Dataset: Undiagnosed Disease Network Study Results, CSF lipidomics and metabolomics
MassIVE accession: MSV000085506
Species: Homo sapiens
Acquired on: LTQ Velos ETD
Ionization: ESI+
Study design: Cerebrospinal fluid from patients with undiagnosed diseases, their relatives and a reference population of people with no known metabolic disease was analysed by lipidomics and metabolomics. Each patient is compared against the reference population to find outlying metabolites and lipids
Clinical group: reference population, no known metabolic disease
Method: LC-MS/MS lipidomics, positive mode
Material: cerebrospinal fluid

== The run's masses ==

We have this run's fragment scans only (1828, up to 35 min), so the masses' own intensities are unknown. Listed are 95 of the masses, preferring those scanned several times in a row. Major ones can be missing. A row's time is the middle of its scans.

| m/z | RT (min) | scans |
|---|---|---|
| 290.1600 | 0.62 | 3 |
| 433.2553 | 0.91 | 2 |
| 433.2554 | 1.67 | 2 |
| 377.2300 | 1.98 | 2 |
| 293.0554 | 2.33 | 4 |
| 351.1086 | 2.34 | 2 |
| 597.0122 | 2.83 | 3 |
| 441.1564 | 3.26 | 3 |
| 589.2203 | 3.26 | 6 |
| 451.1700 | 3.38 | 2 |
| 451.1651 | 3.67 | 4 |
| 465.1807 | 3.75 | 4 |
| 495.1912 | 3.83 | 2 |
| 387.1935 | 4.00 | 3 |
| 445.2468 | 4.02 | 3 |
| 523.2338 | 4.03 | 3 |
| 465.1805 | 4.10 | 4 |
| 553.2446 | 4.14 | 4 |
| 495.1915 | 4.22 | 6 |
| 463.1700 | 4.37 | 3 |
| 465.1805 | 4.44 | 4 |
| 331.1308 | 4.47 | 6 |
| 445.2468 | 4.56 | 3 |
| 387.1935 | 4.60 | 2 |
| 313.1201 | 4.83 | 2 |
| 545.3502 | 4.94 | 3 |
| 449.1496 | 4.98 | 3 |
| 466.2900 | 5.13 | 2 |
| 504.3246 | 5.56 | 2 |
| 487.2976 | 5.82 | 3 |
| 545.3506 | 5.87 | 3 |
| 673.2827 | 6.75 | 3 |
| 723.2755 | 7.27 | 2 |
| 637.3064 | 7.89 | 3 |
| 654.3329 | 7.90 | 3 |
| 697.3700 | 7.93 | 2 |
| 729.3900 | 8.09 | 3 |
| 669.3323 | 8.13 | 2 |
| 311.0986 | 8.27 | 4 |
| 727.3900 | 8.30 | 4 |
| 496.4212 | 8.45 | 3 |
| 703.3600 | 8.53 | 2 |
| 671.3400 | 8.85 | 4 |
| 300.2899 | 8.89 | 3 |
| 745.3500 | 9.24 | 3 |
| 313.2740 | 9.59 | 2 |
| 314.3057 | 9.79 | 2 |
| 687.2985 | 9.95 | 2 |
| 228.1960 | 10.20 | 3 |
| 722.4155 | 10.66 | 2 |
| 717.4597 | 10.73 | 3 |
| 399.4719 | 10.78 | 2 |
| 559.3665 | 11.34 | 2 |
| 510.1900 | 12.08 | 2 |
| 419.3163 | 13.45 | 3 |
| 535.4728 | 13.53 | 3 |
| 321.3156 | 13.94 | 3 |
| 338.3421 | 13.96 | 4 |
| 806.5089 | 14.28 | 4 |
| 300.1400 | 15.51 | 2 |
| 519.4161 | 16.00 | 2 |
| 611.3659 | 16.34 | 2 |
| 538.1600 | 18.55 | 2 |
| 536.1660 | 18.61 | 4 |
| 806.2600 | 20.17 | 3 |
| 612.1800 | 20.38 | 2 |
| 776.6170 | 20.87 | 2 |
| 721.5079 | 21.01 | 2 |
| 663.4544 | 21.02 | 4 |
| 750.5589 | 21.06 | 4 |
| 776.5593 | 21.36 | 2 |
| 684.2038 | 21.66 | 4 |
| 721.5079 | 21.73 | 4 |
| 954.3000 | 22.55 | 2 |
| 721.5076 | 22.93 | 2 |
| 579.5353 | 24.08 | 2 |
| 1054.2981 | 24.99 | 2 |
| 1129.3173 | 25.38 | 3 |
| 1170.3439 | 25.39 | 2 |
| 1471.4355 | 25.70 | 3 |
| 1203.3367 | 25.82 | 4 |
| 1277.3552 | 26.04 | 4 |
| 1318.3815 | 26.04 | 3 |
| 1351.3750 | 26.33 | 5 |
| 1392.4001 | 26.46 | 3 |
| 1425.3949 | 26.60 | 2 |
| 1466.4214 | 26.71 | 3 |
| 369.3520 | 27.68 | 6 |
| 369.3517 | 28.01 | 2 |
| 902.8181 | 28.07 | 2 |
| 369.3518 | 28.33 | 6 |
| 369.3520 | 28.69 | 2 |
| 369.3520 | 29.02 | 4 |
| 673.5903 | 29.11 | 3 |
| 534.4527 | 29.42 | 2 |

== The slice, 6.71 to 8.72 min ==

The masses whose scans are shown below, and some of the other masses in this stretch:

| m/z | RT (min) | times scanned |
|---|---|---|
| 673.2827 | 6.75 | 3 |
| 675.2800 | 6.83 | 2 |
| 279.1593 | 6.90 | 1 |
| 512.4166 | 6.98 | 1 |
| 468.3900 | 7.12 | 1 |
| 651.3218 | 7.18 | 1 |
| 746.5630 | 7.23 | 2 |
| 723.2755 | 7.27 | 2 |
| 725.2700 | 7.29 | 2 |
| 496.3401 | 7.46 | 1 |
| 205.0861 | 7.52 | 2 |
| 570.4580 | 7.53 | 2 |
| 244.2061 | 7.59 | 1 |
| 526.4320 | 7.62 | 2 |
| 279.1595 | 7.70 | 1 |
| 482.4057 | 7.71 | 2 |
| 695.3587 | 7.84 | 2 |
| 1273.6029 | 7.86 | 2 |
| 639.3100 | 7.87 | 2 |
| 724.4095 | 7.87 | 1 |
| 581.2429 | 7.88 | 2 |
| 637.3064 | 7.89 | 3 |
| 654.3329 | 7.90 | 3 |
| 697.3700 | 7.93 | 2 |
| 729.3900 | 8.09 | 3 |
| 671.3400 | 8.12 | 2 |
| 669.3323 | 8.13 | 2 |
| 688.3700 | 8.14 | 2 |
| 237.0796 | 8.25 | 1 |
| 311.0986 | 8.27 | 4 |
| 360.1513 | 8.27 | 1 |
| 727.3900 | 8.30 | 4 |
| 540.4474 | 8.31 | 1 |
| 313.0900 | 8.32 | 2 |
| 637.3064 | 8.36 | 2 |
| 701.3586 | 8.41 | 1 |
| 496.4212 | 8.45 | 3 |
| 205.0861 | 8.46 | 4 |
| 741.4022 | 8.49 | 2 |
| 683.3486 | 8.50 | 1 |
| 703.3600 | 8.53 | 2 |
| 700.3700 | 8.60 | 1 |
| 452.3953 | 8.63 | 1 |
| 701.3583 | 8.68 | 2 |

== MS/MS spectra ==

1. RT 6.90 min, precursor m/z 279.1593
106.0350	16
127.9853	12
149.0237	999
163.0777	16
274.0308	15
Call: C16H23O4+; most likely C16H22O4 as [M+H]+. No structure assigned. Confidence 0.86. Likely class: Benzene and substituted derivatives.
Fragment ions: 149.0237 C8H5O3+

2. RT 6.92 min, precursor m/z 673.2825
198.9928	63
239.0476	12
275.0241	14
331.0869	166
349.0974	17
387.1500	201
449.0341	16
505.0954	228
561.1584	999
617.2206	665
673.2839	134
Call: Neutral losses: C4H8 to 617.2206. Tentative formulas, best first: C35H45O13+, score 0.14.

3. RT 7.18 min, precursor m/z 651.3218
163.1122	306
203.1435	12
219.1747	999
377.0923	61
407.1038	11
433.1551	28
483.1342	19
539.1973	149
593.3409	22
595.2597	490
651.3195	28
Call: Neutral losses: C4H8 to 595.2597. Tentative formulas, best first: C30H51O15+, score 0.39; C28H52NaO15+, score 0.09.

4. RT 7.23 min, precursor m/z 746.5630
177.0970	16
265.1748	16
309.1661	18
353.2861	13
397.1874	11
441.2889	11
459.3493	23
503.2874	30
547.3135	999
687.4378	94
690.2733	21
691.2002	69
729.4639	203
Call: Best ion formula, uncertain: C37H80NO13+. This scan alone may not settle the call. Some main peaks are unassigned, so the spectrum may be mixed.

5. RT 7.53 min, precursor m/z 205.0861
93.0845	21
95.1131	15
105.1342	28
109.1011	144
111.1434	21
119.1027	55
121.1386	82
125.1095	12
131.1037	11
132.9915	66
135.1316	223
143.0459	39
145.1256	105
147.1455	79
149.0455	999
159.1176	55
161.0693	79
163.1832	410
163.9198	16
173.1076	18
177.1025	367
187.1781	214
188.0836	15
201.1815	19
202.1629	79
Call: Best ion formula, uncertain: C12H13O3+. This scan alone may not settle the call. Some main peaks are unassigned, so the spectrum may be mixed.

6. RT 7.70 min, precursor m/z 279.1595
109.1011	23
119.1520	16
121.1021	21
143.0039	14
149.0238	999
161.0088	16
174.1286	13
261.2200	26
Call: Tentatively Dibutyl phthalate, CCCCOC(=O)c1ccccc1C(=O)OCCCC or a related isomer (C16H22O4, [M+H]+). Confidence 0.52. Likely class: Benzene and substituted derivatives.
Fragment ions: 149.0238 C8H5O3+

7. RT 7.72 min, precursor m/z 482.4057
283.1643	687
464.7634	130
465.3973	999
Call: Composition C25H56NO7+; not identified further. This scan alone may not settle the call. Some main peaks are unassigned, so the spectrum may be mixed.

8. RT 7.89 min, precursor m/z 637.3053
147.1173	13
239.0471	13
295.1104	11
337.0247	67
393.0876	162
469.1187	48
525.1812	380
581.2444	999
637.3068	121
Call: Best ion formula, uncertain: C33H51O8P2+. This ion alone may not settle the call. Confidence 0.71.
Fragment ions: 393.0876 C15H23O8P2+; 469.1187 C21H27O8P2+; 525.1812 C25H35O8P2+; 581.2444 C29H43O8P2+ (C4H8 lost); 637.3068 C33H51O8P2+ (precursor)

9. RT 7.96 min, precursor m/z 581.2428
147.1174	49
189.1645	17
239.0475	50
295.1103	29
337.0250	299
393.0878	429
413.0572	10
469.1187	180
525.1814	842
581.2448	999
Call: Neutral losses: C4H8 to 525.1814. Low-mass fragments fit 147.1174 C11H15+. Tentative formulas, best first: C25H41O15+, score 0.48.

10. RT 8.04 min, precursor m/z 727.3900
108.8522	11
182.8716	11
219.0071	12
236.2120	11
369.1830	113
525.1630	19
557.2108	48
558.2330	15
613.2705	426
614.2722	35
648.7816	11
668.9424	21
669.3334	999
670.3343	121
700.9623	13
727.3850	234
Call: Unknown.

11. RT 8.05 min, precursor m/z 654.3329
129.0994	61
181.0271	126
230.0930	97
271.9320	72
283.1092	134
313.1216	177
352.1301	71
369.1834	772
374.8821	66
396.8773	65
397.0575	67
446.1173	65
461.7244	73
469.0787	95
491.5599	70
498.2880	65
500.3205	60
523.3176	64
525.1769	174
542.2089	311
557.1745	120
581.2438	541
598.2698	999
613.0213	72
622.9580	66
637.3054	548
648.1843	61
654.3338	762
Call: Best ion formula, uncertain: C33H54NO8P2+. This scan alone may not settle the call. Confidence 0.67.
Fragment ions: 181.0271 C5H10O5P+; 230.0930 C10H17NO3P+; 283.1092 C14H20O4P+; 369.1834 C19H30O5P+; 397.0575 C17H19O7P2+; 525.1769 C25H35O8P2+; 542.2089 C25H38NO8P2+; 581.2438 C29H43O8P2+ (C4H11N lost); 598.2698 C29H46NO8P2+ (C4H8 lost); 637.3054 C33H51O8P2+ (NH3 lost); 654.3338 C33H54NO8P2+ (precursor)

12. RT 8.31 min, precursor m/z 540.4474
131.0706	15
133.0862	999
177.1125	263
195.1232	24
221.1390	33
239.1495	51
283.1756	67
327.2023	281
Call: Tentatively CCCCCCCCCCCCCCOCCOCCOCCOCCOCCOCCOCCO or a related isomer (C28H58O8, [M+NH4]+). Confidence 0.51. Likely class: Organooxygen compounds.
Fragment ions: 239.1495 C10H23O6+; 283.1756 C12H27O7+; 327.2023 C14H31O8+

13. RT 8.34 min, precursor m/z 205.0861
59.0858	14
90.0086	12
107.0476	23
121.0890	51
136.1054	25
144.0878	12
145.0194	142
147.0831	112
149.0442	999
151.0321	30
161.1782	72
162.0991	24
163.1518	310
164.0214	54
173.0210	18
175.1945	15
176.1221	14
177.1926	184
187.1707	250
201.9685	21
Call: Best ion formula, uncertain: C12H13O3+. This scan alone may not settle the call. Some main peaks are unassigned, so the spectrum may be mixed.

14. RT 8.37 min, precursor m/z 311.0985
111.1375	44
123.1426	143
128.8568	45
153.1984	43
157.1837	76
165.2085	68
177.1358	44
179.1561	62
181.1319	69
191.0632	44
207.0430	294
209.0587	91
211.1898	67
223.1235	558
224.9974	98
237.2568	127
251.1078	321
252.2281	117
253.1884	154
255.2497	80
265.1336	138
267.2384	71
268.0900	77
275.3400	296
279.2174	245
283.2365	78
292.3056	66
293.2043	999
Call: Reads as siloxane background ion. This scan alone may not settle the call. Confidence 0.93.

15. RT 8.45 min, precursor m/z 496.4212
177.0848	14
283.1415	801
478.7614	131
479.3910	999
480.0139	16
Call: Composition C26H58NO7+; not identified further. This scan alone may not settle the call.

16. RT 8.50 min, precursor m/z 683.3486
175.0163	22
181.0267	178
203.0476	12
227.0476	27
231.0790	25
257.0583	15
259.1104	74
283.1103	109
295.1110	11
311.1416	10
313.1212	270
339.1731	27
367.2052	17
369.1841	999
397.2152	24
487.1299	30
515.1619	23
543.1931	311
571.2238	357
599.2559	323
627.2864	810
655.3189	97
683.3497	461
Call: Best ion formula, uncertain: C35H57O9P2+. This ion alone may not settle the call. Confidence 0.67.
Fragment ions: 181.0267 C5H10O5P+; 543.1931 C25H37O9P2+; 571.2238 C27H41O9P2+; 599.2559 C29H45O9P2+ (C6H12 lost); 627.2864 C31H49O9P2+ (C4H8 lost); 655.3189 C33H53O9P2+ (C2H4 lost); 683.3497 C35H57O9P2+ (precursor)

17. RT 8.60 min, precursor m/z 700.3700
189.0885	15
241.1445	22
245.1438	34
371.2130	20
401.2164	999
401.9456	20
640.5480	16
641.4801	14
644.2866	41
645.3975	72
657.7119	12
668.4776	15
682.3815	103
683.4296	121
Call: Best ion formula, uncertain: C39H50N5O7+. This scan alone may not settle the call. Confidence 0.79.

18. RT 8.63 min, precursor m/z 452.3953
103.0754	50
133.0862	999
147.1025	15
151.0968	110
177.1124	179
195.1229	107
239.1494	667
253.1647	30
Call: C24H54NO6+; most likely C24H50O6 as [M+NH4]+. No structure assigned. Confidence 0.75. Likely class: Organooxygen compounds.
Fragment ions: 103.0754 C5H11O2+; 151.0968 C6H15O4+; 195.1229 C8H19O5+; 239.1494 C10H23O6+

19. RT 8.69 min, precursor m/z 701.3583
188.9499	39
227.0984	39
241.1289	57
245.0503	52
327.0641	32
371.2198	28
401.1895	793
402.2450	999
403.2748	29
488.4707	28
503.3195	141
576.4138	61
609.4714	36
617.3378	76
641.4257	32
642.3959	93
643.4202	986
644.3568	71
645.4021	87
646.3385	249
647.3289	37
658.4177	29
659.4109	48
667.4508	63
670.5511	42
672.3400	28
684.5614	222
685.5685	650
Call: Best ion formula, uncertain: C35H59O10P2+. This scan alone may not settle the call. Confidence 0.73.
Fragment ions: 401.1895 C23H30O4P+

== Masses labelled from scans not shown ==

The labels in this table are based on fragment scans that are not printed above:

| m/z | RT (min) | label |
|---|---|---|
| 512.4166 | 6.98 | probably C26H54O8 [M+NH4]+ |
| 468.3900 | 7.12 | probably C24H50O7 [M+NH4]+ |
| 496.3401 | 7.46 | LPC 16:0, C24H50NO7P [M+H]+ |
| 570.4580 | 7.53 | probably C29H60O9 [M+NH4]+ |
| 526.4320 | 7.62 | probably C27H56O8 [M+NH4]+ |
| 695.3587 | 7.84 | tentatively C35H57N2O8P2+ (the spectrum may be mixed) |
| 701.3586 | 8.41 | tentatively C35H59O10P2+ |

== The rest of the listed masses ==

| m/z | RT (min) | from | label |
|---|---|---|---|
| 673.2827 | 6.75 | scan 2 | no label |
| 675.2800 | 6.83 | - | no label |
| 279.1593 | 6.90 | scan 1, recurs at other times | probably C16H22O4 [M+H]+ (perhaps background, or a peak's tail) |
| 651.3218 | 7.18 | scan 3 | no label |
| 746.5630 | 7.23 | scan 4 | tentatively C37H80NO13+ (the spectrum may be mixed) |
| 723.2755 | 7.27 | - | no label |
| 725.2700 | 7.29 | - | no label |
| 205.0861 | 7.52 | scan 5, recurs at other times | tentatively C12H13O3+ (the spectrum may be mixed) (perhaps background, or a peak's tail) |
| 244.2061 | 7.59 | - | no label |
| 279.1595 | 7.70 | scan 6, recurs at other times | tentatively Dibutyl phthalate or an isomer, C16H22O4 [M+H]+, usually a lab contaminant (perhaps background, or a peak's tail) |
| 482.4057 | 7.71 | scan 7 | probably C25H56NO7+ (the spectrum may be mixed) |
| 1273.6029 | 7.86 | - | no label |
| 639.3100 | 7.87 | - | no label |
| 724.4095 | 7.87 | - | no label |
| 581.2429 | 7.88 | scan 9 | no label |
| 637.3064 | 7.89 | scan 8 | tentatively C33H51O8P2+ |
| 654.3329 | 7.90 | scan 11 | tentatively C33H54NO8P2+ |
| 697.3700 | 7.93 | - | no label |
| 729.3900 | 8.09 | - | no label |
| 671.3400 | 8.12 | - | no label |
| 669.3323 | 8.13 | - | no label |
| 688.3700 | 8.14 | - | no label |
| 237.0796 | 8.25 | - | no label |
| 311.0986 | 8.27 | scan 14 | probably a siloxane background ion |
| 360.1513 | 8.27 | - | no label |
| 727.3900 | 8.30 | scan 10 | no label |
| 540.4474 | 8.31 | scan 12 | tentatively CCCCCCCCCCCCCCOCCOCCOCCOCCOCCOCCOCCO or an isomer, C28H58O8 [M+NH4]+, usually a lab contaminant |
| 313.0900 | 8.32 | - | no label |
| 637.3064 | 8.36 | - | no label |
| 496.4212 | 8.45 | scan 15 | probably C26H58NO7+ |
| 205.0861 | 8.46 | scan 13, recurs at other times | tentatively C12H13O3+ (the spectrum may be mixed) (perhaps background, or a peak's tail) |
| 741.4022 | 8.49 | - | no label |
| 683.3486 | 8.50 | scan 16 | tentatively C35H57O9P2+ |
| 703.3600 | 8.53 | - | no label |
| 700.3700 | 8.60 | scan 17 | tentatively C39H50N5O7+ |
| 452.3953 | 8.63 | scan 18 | probably C24H50O6 [M+NH4]+ |
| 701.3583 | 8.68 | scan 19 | tentatively C35H59O10P2+ |